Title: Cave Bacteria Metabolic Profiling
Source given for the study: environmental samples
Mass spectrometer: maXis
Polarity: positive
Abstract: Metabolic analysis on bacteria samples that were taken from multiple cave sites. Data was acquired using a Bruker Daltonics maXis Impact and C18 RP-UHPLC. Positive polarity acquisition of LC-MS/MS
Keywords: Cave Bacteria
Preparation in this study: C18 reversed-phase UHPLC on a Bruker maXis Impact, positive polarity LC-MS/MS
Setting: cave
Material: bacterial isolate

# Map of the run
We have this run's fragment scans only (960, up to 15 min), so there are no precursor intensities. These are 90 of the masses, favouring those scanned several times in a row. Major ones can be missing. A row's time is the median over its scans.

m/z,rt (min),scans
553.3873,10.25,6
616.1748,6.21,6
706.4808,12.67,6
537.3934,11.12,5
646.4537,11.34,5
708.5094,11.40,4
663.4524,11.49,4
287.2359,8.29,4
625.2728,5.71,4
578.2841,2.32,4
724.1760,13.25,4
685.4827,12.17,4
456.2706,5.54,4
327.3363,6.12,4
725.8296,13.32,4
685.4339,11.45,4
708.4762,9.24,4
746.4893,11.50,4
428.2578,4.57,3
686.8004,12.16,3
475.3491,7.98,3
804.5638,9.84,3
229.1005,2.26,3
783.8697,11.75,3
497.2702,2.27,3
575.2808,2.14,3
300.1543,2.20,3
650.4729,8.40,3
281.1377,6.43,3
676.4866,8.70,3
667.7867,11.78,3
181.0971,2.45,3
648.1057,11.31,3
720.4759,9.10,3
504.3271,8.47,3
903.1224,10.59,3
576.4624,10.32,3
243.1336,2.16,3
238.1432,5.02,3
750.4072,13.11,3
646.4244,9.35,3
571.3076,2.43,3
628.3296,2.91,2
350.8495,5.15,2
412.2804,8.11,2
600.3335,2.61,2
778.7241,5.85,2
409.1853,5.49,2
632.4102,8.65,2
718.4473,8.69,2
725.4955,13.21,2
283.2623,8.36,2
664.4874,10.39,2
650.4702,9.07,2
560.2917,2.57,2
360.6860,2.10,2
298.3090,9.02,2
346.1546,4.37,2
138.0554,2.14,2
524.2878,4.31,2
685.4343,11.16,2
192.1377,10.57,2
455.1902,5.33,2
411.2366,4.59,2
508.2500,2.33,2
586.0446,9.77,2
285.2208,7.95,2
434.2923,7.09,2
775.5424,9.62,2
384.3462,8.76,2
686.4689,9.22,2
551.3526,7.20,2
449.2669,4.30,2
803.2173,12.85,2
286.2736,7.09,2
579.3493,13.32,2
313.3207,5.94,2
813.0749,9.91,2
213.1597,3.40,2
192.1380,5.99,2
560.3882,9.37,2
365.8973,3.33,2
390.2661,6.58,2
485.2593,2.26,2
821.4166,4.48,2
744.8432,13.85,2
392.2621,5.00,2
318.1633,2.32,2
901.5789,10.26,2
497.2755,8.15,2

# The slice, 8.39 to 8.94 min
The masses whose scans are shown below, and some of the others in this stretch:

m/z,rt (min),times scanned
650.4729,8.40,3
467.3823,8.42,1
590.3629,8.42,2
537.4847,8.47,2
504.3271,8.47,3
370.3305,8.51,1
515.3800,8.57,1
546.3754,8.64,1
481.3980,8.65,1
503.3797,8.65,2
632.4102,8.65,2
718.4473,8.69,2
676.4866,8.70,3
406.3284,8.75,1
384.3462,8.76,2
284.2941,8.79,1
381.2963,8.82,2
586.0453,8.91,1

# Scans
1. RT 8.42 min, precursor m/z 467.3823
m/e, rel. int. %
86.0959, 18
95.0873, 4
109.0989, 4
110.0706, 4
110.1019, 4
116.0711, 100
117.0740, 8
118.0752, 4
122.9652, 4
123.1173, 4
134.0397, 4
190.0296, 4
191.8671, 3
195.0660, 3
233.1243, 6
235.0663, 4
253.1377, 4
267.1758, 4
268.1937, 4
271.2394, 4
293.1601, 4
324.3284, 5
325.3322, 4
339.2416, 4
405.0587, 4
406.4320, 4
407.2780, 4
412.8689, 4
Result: Best ion formula, uncertain: C27H51N2O4+. (p = 0.57).
Peak assignments: m/z 86.0959 C5H12N+ | m/z 95.0873 C7H11+ | m/z 116.0711 C5H10NO2+ | m/z 324.3284 C21H42NO+

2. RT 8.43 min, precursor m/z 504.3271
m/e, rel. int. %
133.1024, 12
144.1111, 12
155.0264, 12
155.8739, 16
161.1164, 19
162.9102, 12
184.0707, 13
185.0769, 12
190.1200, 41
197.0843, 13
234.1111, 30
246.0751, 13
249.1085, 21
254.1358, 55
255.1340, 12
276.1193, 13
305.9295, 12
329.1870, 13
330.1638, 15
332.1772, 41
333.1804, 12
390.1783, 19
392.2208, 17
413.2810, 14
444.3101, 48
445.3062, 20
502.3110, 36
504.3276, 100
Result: Ion C27H47NNaO6+, likely [M+Na]+ of C27H47NO6; structure open. A better scan would help confirm this. (p = 0.78).
Peak assignments: m/z 133.1024 C10H13+ | m/z 161.1164 C8H17O3+ | m/z 185.0769 C7H14NaO4+ | m/z 190.1200 C10H17NNaO+ | m/z 249.1085 C12H18NaO4+ | m/z 255.1340 C15H20NaO2+ | m/z 276.1193 C13H19NNaO4+ | m/z 330.1638 C17H25NNaO4+ | m/z 504.3276 precursor

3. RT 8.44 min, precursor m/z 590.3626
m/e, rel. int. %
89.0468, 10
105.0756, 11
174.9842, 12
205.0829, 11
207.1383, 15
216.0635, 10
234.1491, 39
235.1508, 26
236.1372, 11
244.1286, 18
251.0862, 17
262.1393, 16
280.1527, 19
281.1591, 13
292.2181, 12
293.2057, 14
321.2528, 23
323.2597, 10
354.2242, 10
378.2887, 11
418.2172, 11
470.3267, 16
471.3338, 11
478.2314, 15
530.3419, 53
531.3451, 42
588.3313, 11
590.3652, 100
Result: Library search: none. No formula scored well. Precursor loses C2H4O2 to 530.3419.

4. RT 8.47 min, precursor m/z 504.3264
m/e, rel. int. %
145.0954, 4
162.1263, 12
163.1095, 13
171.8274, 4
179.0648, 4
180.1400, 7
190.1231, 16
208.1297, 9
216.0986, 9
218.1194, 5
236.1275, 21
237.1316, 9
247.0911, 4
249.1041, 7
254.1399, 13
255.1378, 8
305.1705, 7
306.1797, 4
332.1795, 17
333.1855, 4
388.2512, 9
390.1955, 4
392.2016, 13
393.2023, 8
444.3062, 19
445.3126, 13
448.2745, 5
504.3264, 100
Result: Best ion formula, uncertain: C27H47NNaO6+. (p = 0.61).
Peak assignments: m/z 163.1095 C9H16NaO+ | m/z 180.1400 C11H18NO+ | m/z 190.1231 C12H16NO+ | m/z 208.1297 C10H19NNaO2+ | m/z 216.0986 C11H15NNaO2+ | m/z 218.1194 C13H16NO2+ | m/z 247.0911 C12H16NaO4+ | m/z 254.1399 C13H20NO4+ | m/z 305.1705 C16H26NaO4+ | m/z 332.1795 C17H27NNaO4+ | m/z 392.2016 C19H31NNaO6+ | m/z 444.3062 C25H43NNaO4+ loss of C2H4O2 | m/z 504.3264 precursor

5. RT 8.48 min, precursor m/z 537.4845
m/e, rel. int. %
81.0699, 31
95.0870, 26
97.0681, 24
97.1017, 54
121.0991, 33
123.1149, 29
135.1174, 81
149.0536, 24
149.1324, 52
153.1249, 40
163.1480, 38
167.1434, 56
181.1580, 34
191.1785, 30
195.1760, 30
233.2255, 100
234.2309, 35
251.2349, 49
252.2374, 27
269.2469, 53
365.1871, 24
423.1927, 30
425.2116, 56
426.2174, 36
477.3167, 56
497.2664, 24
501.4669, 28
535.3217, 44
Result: Best ion formula, uncertain: C34H65O4+. (p = 0.75). Class: Fatty Acyls.
Peak assignments: m/z 81.0699 C6H9+ | m/z 95.0870 C7H11+ | m/z 97.1017 C7H13+ | m/z 123.1149 C9H15+ | m/z 135.1174 C10H15+ | m/z 149.1324 C11H17+ | m/z 163.1480 C12H19+ | m/z 167.1434 C11H19O+ | m/z 181.1580 C12H21O+ | m/z 191.1785 C14H23+ | m/z 195.1760 C13H23O+ | m/z 233.2255 C17H29+ | m/z 251.2349 C17H31O+ | m/z 269.2469 C17H33O2+ | m/z 501.4669 C34H61O2+ loss of 2 H2O

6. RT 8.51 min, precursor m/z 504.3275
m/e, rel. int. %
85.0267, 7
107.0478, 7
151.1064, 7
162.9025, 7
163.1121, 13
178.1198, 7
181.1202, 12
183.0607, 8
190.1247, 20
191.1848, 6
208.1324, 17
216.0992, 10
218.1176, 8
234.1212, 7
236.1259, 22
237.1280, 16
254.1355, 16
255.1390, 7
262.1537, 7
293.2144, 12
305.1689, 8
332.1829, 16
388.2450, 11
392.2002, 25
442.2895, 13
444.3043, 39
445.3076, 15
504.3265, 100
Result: Best ion formula, uncertain: C27H47NNaO6+. (p = 0.61).
Peak assignments: m/z 163.1121 C11H15O+ | m/z 178.1198 C9H17NNaO+ | m/z 183.0607 C7H12NaO4+ | m/z 190.1247 C12H16NO+ | m/z 218.1176 C13H16NO2+ | m/z 237.1280 C17H17O+ | m/z 305.1689 C16H26NaO4+ | m/z 332.1829 C17H27NNaO4+ | m/z 388.2450 C21H35NNaO4+ | m/z 392.2002 C19H31NNaO6+ | m/z 444.3043 C25H43NNaO4+ loss of C2H4O2 | m/z 504.3265 precursor

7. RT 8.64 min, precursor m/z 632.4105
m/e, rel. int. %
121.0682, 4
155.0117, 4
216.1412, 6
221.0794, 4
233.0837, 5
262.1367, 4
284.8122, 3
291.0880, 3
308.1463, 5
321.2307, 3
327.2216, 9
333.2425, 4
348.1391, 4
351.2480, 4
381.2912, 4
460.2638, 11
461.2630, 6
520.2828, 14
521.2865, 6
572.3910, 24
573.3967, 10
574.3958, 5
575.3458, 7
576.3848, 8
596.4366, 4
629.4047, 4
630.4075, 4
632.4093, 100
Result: Best ion formula, uncertain: C34H59NNaO8+. A better scan would help confirm this. (p = 0.73).
Peak assignments: m/z 291.0880 C15H15O6+ | m/z 348.1391 C16H23NNaO6+ | m/z 351.2480 C19H36NaO4+ | m/z 460.2638 C24H39NNaO6+ | m/z 520.2828 C26H43NNaO8+ | m/z 572.3910 C32H55NNaO6+ loss of C2H4O2 | m/z 632.4093 precursor

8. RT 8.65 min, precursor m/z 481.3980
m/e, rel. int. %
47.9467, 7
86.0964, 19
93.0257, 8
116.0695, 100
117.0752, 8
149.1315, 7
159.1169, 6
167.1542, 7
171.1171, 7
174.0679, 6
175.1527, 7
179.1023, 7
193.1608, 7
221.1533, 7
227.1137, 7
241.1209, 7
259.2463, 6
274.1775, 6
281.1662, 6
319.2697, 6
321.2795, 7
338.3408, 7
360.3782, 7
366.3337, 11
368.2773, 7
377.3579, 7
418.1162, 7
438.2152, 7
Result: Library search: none. Candidate ion formulas, none certain: C28H53N2O4+ 0.23. By mass alone: 116.0695 C5H10NO2+, 86.0964 C5H12N+.

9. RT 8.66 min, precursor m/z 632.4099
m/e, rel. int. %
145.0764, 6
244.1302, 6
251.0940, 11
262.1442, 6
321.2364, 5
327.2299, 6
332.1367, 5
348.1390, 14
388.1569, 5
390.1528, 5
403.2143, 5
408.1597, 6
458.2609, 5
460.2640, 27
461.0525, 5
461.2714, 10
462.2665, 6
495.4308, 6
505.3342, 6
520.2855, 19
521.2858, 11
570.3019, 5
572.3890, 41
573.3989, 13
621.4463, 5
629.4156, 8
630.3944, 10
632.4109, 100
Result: Best ion formula, uncertain: C34H59NNaO8+. A better scan would help confirm this. (p = 0.73).
Peak assignments: m/z 321.2364 C18H34NaO3+ | m/z 348.1390 C16H23NNaO6+ | m/z 390.1528 C18H25NNaO7+ | m/z 408.1597 C18H27NNaO8+ | m/z 460.2640 C24H39NNaO6+ | m/z 520.2855 C26H43NNaO8+ | m/z 572.3890 C32H55NNaO6+ loss of C2H4O2 | m/z 632.4109 precursor

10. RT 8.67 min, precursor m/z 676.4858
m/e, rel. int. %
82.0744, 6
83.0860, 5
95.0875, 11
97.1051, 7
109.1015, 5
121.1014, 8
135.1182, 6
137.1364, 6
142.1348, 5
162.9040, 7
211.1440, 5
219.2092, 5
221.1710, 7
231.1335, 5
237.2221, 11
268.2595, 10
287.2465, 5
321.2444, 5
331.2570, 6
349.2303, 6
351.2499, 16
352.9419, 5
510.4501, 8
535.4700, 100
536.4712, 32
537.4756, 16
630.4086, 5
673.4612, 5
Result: Best ion formula, uncertain: C36H71NO8P+. (p = 0.83).
Peak assignments: m/z 83.0860 C6H11+ | m/z 109.1015 C8H13+ | m/z 121.1014 C9H13+ | m/z 135.1182 C10H15+ | m/z 211.1440 C9H24O3P+ | m/z 219.2092 C16H27+ | m/z 237.2221 C16H29O+ | m/z 351.2499 C21H35O4+ | m/z 510.4501 C31H60NO4+ | m/z 535.4700 C34H63O4+

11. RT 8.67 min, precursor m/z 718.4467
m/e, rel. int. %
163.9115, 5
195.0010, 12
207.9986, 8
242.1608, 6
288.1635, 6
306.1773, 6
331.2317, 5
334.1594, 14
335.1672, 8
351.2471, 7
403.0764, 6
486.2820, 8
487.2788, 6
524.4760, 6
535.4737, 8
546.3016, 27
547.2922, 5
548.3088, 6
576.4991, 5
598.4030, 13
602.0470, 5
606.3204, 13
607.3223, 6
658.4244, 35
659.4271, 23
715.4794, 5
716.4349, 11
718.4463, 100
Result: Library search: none. No formula scored well. Precursor loses C2H4O2 to 658.4244.

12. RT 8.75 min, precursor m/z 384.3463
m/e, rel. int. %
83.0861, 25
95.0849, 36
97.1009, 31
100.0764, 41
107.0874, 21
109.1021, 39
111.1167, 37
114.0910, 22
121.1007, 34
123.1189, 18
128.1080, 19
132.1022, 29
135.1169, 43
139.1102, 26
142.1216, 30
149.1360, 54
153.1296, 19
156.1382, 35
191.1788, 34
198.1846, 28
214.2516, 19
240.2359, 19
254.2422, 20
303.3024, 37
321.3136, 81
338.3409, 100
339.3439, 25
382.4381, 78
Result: Ion C23H46NO3+, likely [M+H]+ of C23H45NO3; structure open. (p = 0.92).
Peak assignments: m/z 83.0861 C6H11+ | m/z 95.0849 C7H11+ | m/z 97.1009 C7H13+ | m/z 100.0764 C5H10NO+ | m/z 109.1021 C8H13+ | m/z 111.1167 C8H15+ | m/z 114.0910 C6H12NO+ | m/z 121.1007 C9H13+ | m/z 128.1080 C7H14NO+ | m/z 132.1022 C6H14NO2+ | m/z 135.1169 C10H15+ | m/z 139.1102 C9H15O+ | m/z 142.1216 C8H16NO+ | m/z 156.1382 C9H18NO+ | m/z 191.1788 C14H23+ | m/z 198.1846 C12H24NO+ | m/z 214.2516 C14H32N+ | m/z 303.3024 C22H39+ | m/z 321.3136 C22H41O+ loss of CH5NO2 | m/z 338.3409 C22H44NO+ loss of CH2O2

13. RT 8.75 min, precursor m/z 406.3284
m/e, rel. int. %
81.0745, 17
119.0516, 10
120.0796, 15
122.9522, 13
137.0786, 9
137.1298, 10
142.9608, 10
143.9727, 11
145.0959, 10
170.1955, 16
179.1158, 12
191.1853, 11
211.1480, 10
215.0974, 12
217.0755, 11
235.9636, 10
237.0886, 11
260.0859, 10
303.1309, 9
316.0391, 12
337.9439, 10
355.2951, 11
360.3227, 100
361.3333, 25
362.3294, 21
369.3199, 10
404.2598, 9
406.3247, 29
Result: Elutes with scan 12, and the two masses fit one molecule, C23H45NO3, as [M+H]+ there and [M+Na]+ here. From this scan alone: Best ion formula, uncertain: C25H44NO3+. A better scan would help confirm this.

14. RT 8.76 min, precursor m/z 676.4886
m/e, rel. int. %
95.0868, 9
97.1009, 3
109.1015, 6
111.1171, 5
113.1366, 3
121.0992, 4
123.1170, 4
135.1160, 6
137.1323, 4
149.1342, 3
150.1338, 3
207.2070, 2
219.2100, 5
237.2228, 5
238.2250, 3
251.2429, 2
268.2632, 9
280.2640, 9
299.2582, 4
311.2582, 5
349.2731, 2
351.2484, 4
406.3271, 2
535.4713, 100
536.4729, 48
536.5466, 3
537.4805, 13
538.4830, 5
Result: Lipid: PE 31:1 (C36H70NO8P, [M+H]+). Only the total of carbons and double bonds is known.
Peak assignments: m/z 95.0868 C7H11+ | m/z 109.1015 C8H13+ | m/z 111.1171 C8H15+ | m/z 135.1160 C10H15+ | m/z 137.1323 C10H17+ | m/z 219.2100 C16H27+ | m/z 237.2228 C16H29O+ | m/z 268.2632 C17H34NO+ | m/z 280.2640 C18H34NO+ | m/z 299.2582 C18H35O3+ | m/z 311.2582 C19H35O3+ | m/z 535.4713 C34H63O4+

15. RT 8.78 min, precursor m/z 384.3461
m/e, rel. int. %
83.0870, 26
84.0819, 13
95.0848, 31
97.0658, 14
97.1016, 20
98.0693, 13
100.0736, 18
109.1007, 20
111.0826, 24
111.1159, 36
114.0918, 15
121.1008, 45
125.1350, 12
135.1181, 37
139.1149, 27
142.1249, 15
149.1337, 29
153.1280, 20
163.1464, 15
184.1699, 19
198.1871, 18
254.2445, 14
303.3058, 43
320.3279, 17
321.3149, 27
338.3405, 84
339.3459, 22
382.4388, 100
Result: Ion C23H46NO3+, likely [M+H]+ of C23H45NO3; structure open. (p = 0.92).
Ranked candidates for C23H45NO3 [M+H]+: 23-amino-23-oxotricosanoic acid, NC(=O)CCCCCCCCCCCCCCCCCCCCCC(=O)O (0.43) | not listed (0.57)
Peak assignments: m/z 83.0870 C6H11+ | m/z 84.0819 C5H10N+ | m/z 95.0848 C7H11+ | m/z 97.0658 C6H9O+ | m/z 97.1016 C7H13+ | m/z 109.1007 C8H13+ | m/z 111.1159 C8H15+ | m/z 114.0918 C6H12NO+ | m/z 121.1008 C9H13+ | m/z 135.1181 C10H15+ | m/z 149.1337 C11H17+ | m/z 153.1280 C10H17O+ | m/z 163.1464 C12H19+ | m/z 184.1699 C11H22NO+ | m/z 198.1871 C12H24NO+ | m/z 303.3058 C22H39+ | m/z 320.3279 C22H42N+ loss of CH2O2 + H2O | m/z 321.3149 C22H41O+ loss of CH5NO2 | m/z 338.3405 C22H44NO+ loss of CH2O2

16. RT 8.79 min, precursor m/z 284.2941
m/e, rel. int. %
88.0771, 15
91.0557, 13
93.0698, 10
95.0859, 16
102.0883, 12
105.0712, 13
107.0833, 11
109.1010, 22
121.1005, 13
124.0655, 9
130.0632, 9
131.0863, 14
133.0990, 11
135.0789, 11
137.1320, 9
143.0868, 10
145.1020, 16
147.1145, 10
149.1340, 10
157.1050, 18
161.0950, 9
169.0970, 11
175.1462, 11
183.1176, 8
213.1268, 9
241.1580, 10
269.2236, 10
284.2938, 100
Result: Best ion formula, uncertain: C18H38NO+. A better scan would help confirm this.

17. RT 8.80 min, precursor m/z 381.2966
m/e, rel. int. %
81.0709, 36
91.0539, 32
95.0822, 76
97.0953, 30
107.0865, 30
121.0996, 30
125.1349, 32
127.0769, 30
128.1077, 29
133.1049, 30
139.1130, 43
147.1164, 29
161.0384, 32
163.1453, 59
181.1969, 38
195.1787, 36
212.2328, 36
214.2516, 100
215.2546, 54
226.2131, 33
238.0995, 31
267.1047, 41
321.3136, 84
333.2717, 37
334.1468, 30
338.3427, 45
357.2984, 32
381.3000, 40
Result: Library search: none. No formula scored well. By mass alone: 127.0769 C7H11O2+, 107.0865 C8H11+, 81.0709 C6H9+.

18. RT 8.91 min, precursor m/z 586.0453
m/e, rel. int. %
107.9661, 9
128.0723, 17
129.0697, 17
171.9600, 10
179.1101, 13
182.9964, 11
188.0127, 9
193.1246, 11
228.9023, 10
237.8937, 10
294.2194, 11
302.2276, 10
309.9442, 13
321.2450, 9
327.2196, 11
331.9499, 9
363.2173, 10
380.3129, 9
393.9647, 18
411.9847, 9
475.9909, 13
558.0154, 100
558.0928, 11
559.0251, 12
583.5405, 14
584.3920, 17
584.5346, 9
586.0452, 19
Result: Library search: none. No formula scored well. Precursor loses C2H4 to 558.0154. By mass alone: 128.0723 C6H10NO2+.

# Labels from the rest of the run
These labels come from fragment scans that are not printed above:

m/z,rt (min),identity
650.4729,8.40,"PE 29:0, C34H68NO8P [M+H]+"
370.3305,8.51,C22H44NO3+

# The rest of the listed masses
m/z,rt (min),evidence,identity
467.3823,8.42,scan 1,tentatively C27H51N2O4+
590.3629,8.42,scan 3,unlabelled
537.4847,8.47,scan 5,tentatively C34H65O4+
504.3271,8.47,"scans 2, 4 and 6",probably C27H47NO6 [M+Na]+
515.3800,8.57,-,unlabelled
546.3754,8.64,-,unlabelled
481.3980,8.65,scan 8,unlabelled
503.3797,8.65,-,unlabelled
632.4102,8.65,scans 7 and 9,tentatively C34H59NNaO8+
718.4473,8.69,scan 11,unlabelled
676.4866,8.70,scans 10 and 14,"PE 31:1, C36H70NO8P [M+H]+"
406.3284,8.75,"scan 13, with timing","tentatively C25H44NO3+, though it may just be [M+Na]+ of the molecule that gives 384.3462 (C23H45NO3)"
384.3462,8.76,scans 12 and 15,probably C23H45NO3 [M+H]+
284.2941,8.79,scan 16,tentatively C18H38NO+
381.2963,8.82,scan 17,unlabelled
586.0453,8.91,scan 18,unlabelled